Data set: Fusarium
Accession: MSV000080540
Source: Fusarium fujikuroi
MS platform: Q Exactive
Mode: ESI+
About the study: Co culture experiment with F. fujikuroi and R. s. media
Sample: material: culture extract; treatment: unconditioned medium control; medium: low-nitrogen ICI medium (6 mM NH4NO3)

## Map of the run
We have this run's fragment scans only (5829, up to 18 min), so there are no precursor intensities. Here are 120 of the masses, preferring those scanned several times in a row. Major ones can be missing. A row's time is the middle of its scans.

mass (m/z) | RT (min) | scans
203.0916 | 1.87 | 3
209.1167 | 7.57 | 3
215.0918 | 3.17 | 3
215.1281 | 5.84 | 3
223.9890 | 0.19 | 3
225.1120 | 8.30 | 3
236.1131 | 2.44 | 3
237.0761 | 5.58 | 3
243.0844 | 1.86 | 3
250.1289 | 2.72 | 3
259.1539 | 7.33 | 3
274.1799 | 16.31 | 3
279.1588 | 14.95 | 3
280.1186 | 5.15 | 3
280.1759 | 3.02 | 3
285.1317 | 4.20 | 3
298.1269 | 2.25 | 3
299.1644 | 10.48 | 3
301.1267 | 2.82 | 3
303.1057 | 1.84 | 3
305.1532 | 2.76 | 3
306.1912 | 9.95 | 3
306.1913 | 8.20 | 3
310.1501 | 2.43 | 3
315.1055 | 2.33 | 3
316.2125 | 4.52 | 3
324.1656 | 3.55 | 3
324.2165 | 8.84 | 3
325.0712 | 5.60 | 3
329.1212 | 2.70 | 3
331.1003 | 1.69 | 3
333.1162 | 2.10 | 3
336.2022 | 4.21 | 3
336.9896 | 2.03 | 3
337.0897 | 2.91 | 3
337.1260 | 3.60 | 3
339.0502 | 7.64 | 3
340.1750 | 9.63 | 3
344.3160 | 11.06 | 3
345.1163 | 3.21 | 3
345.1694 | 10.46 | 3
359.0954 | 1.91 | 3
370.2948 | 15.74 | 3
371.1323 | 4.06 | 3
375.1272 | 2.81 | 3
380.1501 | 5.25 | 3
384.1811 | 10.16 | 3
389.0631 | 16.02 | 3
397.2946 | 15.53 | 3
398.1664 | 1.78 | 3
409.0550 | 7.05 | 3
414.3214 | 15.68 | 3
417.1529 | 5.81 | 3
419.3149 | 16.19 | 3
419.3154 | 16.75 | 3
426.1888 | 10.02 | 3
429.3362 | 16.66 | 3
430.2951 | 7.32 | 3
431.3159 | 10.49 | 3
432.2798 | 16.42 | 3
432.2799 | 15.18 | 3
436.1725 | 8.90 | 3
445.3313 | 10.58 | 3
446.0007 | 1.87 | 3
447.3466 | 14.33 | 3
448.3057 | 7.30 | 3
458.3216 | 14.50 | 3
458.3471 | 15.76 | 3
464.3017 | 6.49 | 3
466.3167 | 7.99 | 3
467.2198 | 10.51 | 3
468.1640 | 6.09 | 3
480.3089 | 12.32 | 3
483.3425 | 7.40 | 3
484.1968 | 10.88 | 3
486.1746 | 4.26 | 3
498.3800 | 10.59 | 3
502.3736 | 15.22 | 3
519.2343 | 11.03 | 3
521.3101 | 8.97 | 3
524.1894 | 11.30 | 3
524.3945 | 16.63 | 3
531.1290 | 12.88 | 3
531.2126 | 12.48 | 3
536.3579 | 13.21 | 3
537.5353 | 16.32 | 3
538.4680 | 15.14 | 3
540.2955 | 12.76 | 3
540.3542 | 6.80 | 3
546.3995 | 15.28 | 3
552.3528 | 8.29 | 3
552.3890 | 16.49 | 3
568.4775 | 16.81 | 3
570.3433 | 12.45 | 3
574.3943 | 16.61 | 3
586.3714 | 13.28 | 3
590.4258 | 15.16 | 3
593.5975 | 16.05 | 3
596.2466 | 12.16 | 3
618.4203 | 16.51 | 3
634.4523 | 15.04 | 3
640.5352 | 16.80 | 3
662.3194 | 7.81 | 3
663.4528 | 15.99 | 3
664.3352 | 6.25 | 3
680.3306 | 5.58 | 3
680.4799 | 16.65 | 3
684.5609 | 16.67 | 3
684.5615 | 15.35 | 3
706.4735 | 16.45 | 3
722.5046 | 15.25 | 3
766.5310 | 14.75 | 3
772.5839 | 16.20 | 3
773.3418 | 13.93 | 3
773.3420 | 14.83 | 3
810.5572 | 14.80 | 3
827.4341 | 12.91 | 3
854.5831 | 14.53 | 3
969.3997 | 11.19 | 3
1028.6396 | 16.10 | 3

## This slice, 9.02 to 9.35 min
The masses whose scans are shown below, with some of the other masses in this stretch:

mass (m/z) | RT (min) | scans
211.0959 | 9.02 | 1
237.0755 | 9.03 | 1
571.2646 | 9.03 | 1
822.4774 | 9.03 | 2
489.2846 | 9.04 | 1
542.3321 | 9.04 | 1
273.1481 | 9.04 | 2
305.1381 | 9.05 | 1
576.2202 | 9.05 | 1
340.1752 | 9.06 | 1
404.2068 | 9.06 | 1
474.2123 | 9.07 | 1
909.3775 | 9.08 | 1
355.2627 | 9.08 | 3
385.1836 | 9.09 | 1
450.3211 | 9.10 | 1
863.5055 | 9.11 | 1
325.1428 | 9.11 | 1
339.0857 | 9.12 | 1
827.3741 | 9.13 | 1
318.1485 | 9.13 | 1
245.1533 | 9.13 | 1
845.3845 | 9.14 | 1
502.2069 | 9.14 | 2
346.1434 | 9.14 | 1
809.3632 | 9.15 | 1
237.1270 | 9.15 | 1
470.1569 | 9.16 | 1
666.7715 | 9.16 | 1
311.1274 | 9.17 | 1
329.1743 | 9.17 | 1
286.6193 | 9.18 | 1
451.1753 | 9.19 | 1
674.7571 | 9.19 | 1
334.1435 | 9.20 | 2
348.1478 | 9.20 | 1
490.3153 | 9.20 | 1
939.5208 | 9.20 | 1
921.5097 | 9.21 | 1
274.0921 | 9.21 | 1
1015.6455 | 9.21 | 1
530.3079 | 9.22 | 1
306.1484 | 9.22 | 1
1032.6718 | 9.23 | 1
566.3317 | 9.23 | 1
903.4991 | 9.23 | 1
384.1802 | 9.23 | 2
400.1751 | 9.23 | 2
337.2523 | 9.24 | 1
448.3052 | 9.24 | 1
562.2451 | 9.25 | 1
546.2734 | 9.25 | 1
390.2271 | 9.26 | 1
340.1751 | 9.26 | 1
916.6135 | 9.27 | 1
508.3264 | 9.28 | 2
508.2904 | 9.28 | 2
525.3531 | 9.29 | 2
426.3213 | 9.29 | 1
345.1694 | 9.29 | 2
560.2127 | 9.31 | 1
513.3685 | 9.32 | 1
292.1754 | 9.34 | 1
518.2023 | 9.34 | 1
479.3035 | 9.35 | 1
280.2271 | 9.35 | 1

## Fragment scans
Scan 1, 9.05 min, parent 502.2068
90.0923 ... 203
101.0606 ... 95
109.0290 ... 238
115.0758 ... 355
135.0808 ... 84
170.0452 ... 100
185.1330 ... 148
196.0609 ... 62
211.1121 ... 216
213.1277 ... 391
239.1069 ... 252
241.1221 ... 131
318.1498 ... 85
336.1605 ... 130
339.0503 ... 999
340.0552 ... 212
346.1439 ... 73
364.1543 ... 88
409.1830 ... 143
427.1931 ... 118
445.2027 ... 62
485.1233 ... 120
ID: Ion C26H32NO9+, likely [M+H]+ of C26H31NO9; structure open. Confidence 0.92.
Fragment ions:
- 364.1543 C22H22NO4+
- 336.1605 C21H22NO3+
- 318.1498 C21H20NO2+
- 241.1221 C16H17O2+
- 239.1069 C16H15O2+
- 213.1277 C15H17O+
- 211.1121 C15H15O+
- 196.0609 C9H10NO4+
- 185.1330 C14H17+
- 170.0452 C7H8NO4+
- 135.0808 C9H11O+
- 115.0758 C6H11O2+
- 109.0290 C6H5O2+
- 101.0606 C5H9O2+
- 90.0923 C4H12NO+

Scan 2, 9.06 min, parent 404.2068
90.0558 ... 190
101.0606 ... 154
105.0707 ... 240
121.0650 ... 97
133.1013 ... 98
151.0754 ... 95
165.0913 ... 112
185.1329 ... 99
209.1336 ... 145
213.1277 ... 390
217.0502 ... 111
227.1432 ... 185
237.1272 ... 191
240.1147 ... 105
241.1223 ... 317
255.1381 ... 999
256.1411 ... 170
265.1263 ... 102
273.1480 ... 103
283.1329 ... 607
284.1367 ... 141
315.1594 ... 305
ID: Ion C22H30NO6+, likely [M+H]+ of C22H29NO6; structure open. Confidence 0.85.
Fragment ions:
- 315.1594 C19H23O4+ (C3H7NO2 lost)
- 283.1329 C18H19O3+
- 273.1480 C17H21O3+
- 255.1381 C17H19O2+
- 241.1223 C16H17O2+
- 240.1147 C16H16O2+•
- 237.1272 C17H17O+
- 227.1432 C16H19O+
- 217.0502 C12H9O4+
- 213.1277 C15H17O+
- 209.1336 C16H17+
- 185.1329 C14H17+
- 165.0913 C10H13O2+
- 151.0754 C9H11O2+
- 133.1013 C10H13+
- 121.0650 C8H9O+
- 105.0707 C8H9+
- 101.0606 C5H9O2+
- 90.0558 C3H8NO2+

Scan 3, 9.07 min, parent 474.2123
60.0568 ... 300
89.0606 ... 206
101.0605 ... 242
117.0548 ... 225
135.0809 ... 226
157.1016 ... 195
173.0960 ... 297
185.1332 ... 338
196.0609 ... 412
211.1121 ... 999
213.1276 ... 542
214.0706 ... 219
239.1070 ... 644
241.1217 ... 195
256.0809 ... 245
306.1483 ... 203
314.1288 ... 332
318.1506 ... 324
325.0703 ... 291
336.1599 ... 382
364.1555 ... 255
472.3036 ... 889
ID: Ion C25H32NO8+, likely [M+H]+ of C25H31NO8; structure open. Confidence 0.82.
Fragment ions:
- 364.1555 C22H22NO4+
- 336.1599 C21H22NO3+
- 306.1483 C17H22O5+•
- 239.1070 C16H15O2+
- 214.0706 C9H12NO5+
- 213.1276 C15H17O+
- 211.1121 C15H15O+
- 196.0609 C9H10NO4+
- 185.1332 C14H17+
- 173.0960 C12H13O+
- 157.1016 C12H13+
- 135.0809 C9H11O+
- 117.0548 C5H9O3+
- 101.0605 C5H9O2+
- 89.0606 C4H9O2+

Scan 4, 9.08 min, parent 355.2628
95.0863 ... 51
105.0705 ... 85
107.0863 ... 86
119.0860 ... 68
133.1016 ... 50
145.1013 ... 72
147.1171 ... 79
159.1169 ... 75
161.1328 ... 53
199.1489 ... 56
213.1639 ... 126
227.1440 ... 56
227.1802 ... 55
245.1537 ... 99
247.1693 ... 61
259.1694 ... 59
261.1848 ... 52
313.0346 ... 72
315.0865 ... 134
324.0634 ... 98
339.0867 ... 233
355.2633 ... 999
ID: Ion C24H35O2+, likely [M+H-2H2O]+ of C24H38O4; structure open. Confidence 0.83.
Fragment ions:
- 355.2633 precursor
- 261.1848 C17H25O2+ (C7H10 lost)
- 259.1694 C17H23O2+ (C7H12 lost)
- 247.1693 C16H23O2+
- 245.1537 C16H21O2+
- 227.1802 C17H23+
- 227.1440 C16H19O+
- 213.1639 C16H21+
- 199.1489 C15H19+
- 161.1328 C12H17+
- 159.1169 C12H15+
- 147.1171 C11H15+
- 145.1013 C11H13+
- 133.1016 C10H13+
- 119.0860 C9H11+
- 107.0863 C8H11+
- 105.0705 C8H9+
- 95.0863 C7H11+
Candidates for C24H38O4 [M+H-2H2O]+, with the chance of each:
- Apocholic acid, CC(CCC(=O)O)C1CCC2=C3CCC4CC(O)CCC4(C)C3CC(O)C21C 0.14
- CC(CCC(=O)O)C1CCC2C3C(O)CC4CCC=CC4(C)C3CC(O)C12C 0.08
- none of these 0.78

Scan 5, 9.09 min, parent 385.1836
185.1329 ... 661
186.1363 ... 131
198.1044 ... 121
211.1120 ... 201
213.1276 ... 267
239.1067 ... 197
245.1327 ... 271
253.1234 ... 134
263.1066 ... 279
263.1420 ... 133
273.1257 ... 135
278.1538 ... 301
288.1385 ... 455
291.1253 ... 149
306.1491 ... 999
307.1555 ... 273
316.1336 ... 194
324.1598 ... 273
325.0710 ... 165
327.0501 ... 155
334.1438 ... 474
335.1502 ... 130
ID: Ion C22H26NO5+, likely [M+H]+ of C22H25NO5; structure open. The selected precursor is its M+1 isotope peak. Confidence 0.80.

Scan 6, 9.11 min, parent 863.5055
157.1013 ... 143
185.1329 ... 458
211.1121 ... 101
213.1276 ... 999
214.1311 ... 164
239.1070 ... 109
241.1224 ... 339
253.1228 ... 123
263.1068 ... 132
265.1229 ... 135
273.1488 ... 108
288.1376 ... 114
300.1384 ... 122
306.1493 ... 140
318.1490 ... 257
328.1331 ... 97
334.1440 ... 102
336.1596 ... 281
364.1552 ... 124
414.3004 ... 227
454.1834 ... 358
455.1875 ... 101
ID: Fragments with one fitting formula: 157.1013 C12H13+.

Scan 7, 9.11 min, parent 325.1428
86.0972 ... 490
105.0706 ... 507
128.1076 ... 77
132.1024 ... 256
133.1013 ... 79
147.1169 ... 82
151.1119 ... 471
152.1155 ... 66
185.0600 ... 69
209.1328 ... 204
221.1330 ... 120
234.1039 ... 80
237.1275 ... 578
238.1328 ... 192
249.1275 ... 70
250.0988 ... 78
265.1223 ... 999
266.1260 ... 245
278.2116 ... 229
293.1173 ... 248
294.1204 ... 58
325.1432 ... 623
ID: Neutral losses: CH4O to 293.1173, C2H4O2 to 265.1223. Fragments with one fitting formula: 147.1169 C11H15+, 133.1013 C10H13+, 132.1024 C6H14NO2+, 128.1076 C7H14NO+, 105.0706 C8H9+, 86.0972 C5H12N+. Often a marker: 86.0972 (leucine or isoleucine immonium); isomers are possible. Ranked ion formulas (unconfirmed): C12H25N2O6S+ 0.09.

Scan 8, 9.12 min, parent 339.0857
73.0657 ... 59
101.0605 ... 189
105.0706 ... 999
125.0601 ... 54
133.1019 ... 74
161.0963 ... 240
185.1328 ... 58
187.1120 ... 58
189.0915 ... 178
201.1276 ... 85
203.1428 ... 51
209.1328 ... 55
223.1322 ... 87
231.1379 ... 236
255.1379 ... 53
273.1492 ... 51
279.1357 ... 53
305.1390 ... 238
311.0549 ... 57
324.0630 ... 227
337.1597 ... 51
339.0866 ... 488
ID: Best ion formula, uncertain: C19H15O6+. This ion alone may not settle the call. Confidence 0.66.
Fragment ions:
- 339.0866 precursor
- 324.0630 C18H12O6+•
- 311.0549 C17H11O6+ (C2H4 lost)
- 125.0601 C7H9O2+
- 105.0706 C8H9+

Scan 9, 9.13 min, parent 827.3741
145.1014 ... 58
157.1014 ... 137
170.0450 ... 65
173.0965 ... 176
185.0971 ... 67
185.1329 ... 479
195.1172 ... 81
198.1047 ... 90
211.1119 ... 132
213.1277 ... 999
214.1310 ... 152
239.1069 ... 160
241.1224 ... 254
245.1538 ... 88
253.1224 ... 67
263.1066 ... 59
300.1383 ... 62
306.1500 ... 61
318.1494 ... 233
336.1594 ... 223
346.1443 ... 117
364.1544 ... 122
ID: Fragments with one fitting formula: 157.1014 C12H13+, 145.1014 C11H13+.

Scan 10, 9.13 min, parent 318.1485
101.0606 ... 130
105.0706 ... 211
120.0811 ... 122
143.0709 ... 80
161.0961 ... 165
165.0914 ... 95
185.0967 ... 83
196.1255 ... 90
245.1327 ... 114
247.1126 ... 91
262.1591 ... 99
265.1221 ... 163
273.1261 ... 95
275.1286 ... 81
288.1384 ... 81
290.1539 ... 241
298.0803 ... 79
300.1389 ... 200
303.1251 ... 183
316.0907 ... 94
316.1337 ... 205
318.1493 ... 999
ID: Best ion formula, uncertain: C21H20NO2+. Confidence 0.84.
Fragment ions:
- 318.1493 precursor
- 303.1251 C20H17NO2+•
- 300.1389 C21H18NO+ (H2O lost)
- 290.1539 C20H20NO+ (CO lost)
- 288.1384 C20H18NO+ (CH2O lost)
- 265.1221 C18H17O2+ (C3H3N lost)
- 262.1591 C19H20N+ (C2O2 lost)
- 247.1126 C18H15O+ (C3H5NO lost)
- 245.1327 C19H17+ (C2H3NO2 lost)
- 196.1255 C15H16+•
- 185.0967 C13H13O+
- 165.0914 C10H13O2+
- 161.0961 C11H13O+
- 120.0811 C8H10N+
- 105.0706 C8H9+
- 101.0606 C5H9O2+

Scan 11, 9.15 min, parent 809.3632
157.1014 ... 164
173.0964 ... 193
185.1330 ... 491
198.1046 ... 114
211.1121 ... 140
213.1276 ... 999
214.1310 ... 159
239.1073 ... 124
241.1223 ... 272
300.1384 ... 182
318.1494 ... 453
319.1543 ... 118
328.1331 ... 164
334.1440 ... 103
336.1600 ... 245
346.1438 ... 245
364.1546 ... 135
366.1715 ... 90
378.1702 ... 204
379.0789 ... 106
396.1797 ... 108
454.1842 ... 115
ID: Fragments with one fitting formula: 157.1014 C12H13+.

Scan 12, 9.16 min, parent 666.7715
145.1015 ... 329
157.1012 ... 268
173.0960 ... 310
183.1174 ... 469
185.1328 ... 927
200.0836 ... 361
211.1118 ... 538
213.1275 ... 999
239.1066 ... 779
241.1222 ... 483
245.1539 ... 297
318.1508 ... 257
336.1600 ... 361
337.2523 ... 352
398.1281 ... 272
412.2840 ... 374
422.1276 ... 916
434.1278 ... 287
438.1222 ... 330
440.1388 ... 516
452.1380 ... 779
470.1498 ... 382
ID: Fragments with one fitting formula: 157.1012 C12H13+, 145.1015 C11H13+.

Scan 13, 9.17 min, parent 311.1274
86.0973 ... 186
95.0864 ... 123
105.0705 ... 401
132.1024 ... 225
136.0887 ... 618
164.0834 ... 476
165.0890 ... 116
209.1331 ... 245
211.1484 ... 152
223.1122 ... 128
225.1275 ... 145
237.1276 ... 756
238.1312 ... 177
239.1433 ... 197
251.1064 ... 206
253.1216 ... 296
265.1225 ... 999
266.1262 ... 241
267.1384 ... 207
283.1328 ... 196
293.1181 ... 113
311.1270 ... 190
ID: Neutral losses: CO2 to 267.1384, CH2O2 to 265.1225, C2H4O2 to 251.1064, C2H2O3 to 237.1276. Fragments with one fitting formula: 132.1024 C6H14NO2+, 105.0705 C8H9+, 95.0864 C7H11+, 86.0973 C5H12N+. Often a marker: 86.0973 (leucine or isoleucine immonium); isomers are possible. Ranked ion formulas (unconfirmed): C11H23N2O6S+ 0.10.

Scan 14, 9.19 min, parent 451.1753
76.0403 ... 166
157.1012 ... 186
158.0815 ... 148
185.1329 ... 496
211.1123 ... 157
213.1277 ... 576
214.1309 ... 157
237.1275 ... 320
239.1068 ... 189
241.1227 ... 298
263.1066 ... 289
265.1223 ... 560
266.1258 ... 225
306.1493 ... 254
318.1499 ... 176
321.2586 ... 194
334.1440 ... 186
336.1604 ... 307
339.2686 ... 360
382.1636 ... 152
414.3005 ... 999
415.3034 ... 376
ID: Fragments with one fitting formula: 157.1012 C12H13+, 76.0403 C2H6NO2+.

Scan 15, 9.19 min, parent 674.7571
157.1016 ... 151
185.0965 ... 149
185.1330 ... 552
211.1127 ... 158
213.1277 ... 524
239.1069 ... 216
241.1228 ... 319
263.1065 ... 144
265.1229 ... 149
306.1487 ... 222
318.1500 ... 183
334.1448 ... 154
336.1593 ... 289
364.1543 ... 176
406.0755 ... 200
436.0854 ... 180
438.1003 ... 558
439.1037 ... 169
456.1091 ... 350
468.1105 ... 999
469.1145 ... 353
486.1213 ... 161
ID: Fragments with one fitting formula: 157.1016 C12H13+.

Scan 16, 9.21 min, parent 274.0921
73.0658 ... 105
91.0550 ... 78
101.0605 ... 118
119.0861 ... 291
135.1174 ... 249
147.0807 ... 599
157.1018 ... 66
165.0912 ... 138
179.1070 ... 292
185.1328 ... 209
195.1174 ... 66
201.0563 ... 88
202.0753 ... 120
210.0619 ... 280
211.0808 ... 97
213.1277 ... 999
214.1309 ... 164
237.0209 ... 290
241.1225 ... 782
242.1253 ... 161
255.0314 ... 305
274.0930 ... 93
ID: Fragments with one fitting formula: 157.1018 C12H13+, 119.0861 C9H11+, 101.0605 C5H9O2+, 91.0550 C7H7+, 73.0658 C4H9O+.

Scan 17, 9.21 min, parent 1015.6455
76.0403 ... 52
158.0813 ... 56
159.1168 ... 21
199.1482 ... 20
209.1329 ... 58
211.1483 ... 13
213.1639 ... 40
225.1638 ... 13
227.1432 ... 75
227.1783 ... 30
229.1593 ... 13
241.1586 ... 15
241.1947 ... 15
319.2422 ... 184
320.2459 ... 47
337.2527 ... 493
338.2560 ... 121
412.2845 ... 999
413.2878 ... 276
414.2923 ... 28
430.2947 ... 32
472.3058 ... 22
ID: Best ion formula, uncertain: C56H91N2O14+. Confidence 0.82.
Fragment ions:
- 412.2845 C26H38NO3+
- 337.2527 C24H33O+
- 319.2422 C24H31+
- 227.1432 C16H19O+
- 213.1639 C16H21+
- 209.1329 C16H17+
- 158.0813 C7H12NO3+
- 76.0403 C2H6NO2+
Candidates for C28H45NO7 [2M+H]+, with the chance of each:
- CC(=O)OC1CCC2(C)C(C1)CC(O)C1C2CC(O)C2(C)C(C(C)CCC(=O)NCC(=O)O)CCC12 (in silico) 0.07
- CC(=O)OC1CC2CC(O)CCC2(C)C2CC(O)C3(C)C(C(C)CCC(=O)NCC(=O)O)CCC3C12 (in silico) 0.05
- CC(=O)OC1CC2C(C(O)CC3CC(O)CCC32C)C2CCC(C(C)CCC(=O)NCC(=O)O)C12C (in silico) 0.03
- none of these 0.85

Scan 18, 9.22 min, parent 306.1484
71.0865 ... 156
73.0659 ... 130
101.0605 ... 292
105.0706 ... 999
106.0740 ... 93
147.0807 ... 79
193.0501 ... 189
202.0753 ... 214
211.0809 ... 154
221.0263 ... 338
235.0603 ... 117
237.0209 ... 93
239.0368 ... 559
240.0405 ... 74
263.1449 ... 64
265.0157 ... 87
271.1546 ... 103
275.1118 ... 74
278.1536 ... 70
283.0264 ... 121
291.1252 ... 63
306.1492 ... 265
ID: Best ion formula, uncertain: C20H20NO2+. May be an in-source fragment.

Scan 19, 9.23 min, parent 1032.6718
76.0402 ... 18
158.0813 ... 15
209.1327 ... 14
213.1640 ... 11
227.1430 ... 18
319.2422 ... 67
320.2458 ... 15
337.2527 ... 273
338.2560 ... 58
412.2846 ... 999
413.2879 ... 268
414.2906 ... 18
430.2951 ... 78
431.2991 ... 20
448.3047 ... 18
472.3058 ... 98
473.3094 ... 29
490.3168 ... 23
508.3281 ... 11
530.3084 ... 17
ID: Ion C56H94N3O14+, likely [2M+NH4]+ of C28H45NO7; structure open. Confidence 0.85. Likely class: Steroids and steroid derivatives. This ion alone may not settle the call.
Fragment ions:
- 472.3058 C28H42NO5+
- 430.2951 C26H40NO4+
- 412.2846 C26H38NO3+
- 337.2527 C24H33O+
- 319.2422 C24H31+

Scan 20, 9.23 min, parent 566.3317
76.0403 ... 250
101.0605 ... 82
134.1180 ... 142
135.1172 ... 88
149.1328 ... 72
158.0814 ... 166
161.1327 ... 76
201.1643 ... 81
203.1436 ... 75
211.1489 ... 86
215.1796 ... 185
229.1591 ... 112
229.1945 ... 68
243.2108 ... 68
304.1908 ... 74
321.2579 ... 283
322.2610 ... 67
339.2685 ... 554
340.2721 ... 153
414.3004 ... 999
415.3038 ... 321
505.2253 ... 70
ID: Ion C30H48NO9+, likely [M+H]+ of C30H47NO9; structure open. Confidence 0.76.
Fragment ions:
- 414.3004 C26H40NO3+
- 339.2685 C24H35O+
- 321.2579 C24H33+
- 304.1908 C18H26NO3+
- 243.2108 C18H27+
- 229.1591 C16H21O+
- 215.1796 C16H23+
- 211.1489 C16H19+
- 203.1436 C14H19O+
- 201.1643 C15H21+
- 161.1327 C12H17+
- 158.0814 C7H12NO3+
- 149.1328 C11H17+
- 135.1172 C10H15+
- 134.1180 C6H16NO2+
- 101.0605 C5H9O2+
- 76.0403 C2H6NO2+

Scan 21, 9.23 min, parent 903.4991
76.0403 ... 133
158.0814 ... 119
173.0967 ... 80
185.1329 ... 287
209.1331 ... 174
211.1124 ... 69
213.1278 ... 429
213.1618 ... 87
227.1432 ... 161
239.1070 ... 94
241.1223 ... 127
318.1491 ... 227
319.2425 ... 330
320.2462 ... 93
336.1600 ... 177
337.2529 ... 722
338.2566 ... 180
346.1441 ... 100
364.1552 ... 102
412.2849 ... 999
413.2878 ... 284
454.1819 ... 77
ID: Fragments with one fitting formula: 76.0403 C2H6NO2+.

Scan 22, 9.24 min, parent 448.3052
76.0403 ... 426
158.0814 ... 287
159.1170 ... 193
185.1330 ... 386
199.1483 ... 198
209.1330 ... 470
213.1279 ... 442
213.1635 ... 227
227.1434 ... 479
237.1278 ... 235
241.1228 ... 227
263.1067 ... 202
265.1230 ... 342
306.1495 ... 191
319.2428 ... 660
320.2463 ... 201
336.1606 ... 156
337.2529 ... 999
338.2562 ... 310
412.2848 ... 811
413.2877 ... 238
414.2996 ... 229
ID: [M+H-H2O]+ of C26H43NO6; probably glycocholic acid, CC(CCC(=O)NCC(=O)O)C1CCC2C3C(O)CC4CC(O)CCC4(C)C3CC(O)C12C or a near isomer. Confidence 0.86.
Fragment ions:
- 412.2848 C26H38NO3+ (2 H2O lost)
- 337.2529 C24H33O+
- 319.2428 C24H31+
- 241.1228 C16H17O2+
- 237.1278 C17H17O+
- 227.1434 C16H19O+
- 213.1635 C16H21+
- 213.1279 C15H17O+
- 209.1330 C16H17+
- 199.1483 C15H19+
- 185.1330 C14H17+
- 159.1170 C12H15+
- 158.0814 C7H12NO3+
- 76.0403 C2H6NO2+
Candidates for C26H43NO6 [M+H-H2O]+, with the chance of each:
- glycocholic acid, CC(CCC(=O)NCC(=O)O)C1CCC2C3C(O)CC4CC(O)CCC4(C)C3CC(O)C12C 0.20
- CC(CCC(=O)NCC(=O)O)C1CCC2C3(O)CCC4CC(O)CCC4(C)C3CC(O)C12C 0.04
- glycohyocholic acid, CC(CCC(=O)NCC(=O)O)C1CCC2C3C(O)C(O)C4CC(O)CCC4(C)C3CCC12C 0.04
- none of these 0.72

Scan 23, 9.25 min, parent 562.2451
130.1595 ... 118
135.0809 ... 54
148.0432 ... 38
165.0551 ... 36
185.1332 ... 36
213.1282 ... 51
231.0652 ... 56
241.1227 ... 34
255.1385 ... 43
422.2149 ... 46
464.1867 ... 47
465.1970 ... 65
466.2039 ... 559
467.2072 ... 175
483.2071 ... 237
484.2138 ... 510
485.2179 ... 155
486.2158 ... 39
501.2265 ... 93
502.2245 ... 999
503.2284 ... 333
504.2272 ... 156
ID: Neutral losses: C2H4O2 to 502.2245. Fragments with one fitting formula: 135.0809 C9H11O+, 130.1595 C8H20N+.

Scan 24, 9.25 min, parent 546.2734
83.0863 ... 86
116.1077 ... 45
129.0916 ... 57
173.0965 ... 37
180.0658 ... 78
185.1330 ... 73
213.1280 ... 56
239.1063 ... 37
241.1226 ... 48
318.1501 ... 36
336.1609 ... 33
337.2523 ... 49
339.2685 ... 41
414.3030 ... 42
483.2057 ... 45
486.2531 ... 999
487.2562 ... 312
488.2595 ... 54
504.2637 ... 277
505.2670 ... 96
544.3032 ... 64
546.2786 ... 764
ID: Neutral losses: C2H2O to 504.2637, C2H4O2 to 486.2531. Fragments with one fitting formula: 129.0916 C7H13O2+, 83.0863 C6H11+.

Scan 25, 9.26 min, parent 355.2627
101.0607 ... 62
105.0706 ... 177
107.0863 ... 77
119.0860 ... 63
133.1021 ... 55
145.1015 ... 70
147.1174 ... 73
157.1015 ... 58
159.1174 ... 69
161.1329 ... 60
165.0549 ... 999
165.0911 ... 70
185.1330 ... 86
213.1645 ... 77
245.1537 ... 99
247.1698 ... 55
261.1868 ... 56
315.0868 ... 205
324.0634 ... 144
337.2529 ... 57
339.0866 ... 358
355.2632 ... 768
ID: Composition C24H35O2+; not identified further. May be an in-source fragment. Some main peaks are unassigned, so the spectrum may be mixed.

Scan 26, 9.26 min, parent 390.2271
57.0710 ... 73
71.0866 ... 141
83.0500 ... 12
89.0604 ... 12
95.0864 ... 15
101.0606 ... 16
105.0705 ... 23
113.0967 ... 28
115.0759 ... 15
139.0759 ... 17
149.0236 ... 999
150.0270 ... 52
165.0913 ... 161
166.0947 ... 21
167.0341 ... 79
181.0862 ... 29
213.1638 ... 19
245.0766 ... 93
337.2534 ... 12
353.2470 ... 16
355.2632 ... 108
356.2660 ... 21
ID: Ranked ion formulas (unconfirmed): C22H32NO5+ 0.22.

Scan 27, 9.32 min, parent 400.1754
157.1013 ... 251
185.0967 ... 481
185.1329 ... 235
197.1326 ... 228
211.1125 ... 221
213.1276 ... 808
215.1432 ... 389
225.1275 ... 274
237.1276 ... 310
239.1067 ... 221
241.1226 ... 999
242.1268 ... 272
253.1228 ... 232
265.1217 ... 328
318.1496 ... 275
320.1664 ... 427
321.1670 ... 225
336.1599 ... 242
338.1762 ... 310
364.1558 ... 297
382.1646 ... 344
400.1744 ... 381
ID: Ion C22H26NO6+, likely [M+H]+ of C22H25NO6; structure open. Confidence 0.83.
Fragment ions:
- 400.1744 precursor
- 382.1646 C22H24NO5+ (H2O lost)
- 364.1558 C22H22NO4+ (2 H2O lost)
- 338.1762 C21H24NO3+ (CH2O3 lost)
- 336.1599 C21H22NO3+ (CH2O2 + H2O lost)
- 320.1664 C21H22NO2+ (CH4O4 lost)
- 318.1496 C21H20NO2+
- 253.1228 C17H17O2+
- 241.1226 C16H17O2+
- 239.1067 C16H15O2+
- 237.1276 C17H17O+
- 225.1275 C16H17O+
- 215.1432 C15H19O+
- 213.1276 C15H17O+
- 211.1125 C15H15O+
- 197.1326 C15H17+
- 185.1329 C14H17+
- 185.0967 C13H13O+
- 157.1013 C12H13+

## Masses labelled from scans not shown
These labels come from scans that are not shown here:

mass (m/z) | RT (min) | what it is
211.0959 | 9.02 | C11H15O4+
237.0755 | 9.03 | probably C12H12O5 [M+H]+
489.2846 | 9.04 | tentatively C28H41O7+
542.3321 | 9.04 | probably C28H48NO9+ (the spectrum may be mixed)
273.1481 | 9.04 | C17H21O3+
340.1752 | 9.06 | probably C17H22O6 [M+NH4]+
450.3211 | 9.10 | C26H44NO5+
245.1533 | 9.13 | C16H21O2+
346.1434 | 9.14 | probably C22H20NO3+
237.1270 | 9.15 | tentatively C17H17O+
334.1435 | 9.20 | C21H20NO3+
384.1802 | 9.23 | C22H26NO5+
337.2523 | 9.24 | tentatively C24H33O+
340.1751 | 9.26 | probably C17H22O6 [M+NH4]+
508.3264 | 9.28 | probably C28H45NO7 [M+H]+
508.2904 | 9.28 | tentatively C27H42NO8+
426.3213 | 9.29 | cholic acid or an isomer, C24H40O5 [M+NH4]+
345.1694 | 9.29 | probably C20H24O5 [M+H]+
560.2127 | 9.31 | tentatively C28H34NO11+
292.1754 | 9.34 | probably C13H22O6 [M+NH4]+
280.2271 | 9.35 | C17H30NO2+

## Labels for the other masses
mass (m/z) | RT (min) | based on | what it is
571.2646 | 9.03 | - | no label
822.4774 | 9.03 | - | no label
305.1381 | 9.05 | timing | probably [M+H-H2O]+ of the molecule that gives 340.1752 (C17H22O6)
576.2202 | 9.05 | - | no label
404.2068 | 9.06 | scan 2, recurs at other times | probably C22H29NO6 [M+H]+ (perhaps background, or a peak's tail)
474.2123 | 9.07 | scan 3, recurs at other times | probably C25H31NO8 [M+H]+ (perhaps background, or a peak's tail)
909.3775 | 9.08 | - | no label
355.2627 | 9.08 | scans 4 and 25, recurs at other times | probably C24H38O4 [M+H-2H2O]+ (perhaps background, or a peak's tail)
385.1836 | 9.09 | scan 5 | perhaps an isotope peak of C22H26NO5+
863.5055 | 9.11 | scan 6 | no label
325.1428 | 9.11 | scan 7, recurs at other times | no label (perhaps background, or a peak's tail)
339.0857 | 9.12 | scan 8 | tentatively C19H15O6+
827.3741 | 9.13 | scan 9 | no label
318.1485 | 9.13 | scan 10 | tentatively C21H20NO2+
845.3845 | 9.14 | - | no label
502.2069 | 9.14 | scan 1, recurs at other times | probably C26H31NO9 [M+H]+ (perhaps background, or a peak's tail)
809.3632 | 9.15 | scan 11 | no label
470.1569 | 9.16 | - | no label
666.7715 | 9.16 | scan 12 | no label
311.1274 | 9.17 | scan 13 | no label
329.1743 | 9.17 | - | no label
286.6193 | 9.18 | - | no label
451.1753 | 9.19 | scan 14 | no label
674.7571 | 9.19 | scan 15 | no label
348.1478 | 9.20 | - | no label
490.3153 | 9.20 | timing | probably [M+H-H2O]+ of the molecule that gives 508.3264 (C28H45NO7)
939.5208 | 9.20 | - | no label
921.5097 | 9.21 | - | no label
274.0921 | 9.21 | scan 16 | no label
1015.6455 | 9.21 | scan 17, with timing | probably [2M+H]+ of the molecule that gives 508.3264 (C28H45NO7)
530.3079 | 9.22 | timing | probably [M+Na]+ of the molecule that gives 508.3264 (C28H45NO7)
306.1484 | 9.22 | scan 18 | tentatively C20H20NO2+
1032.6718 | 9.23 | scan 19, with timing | probably [2M+NH4]+ of the molecule that gives 508.3264 (C28H45NO7)
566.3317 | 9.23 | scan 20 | probably C30H47NO9 [M+H]+
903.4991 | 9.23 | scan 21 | no label
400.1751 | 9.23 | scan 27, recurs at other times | probably C22H25NO6 [M+H]+ (perhaps background, or a peak's tail)
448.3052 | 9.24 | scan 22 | likely glycocholic acid or an isomer, C26H43NO6 [M+H-H2O]+
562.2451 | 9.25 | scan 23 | no label
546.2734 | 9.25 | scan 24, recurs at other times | no label (perhaps background, or a peak's tail)
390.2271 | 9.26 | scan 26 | no label
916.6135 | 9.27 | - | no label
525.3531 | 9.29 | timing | probably [M+NH4]+ of the molecule that gives 508.3264 (C28H45NO7)
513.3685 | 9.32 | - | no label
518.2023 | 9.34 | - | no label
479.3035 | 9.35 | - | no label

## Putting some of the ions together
- At 9.06 min, 2 masses probably come from one molecule, C17H22O6: 340.1752 [M+NH4]+ and 305.1381 [M+H-H2O]+.
- At 9.28 min, 6 masses probably come from one molecule, C28H45NO7: 508.3264 [M+H]+, 530.3079 [M+Na]+, 525.3531 [M+NH4]+, 490.3153 [M+H-H2O]+, 1015.6455 [2M+H]+ and 1032.6718 [2M+NH4]+.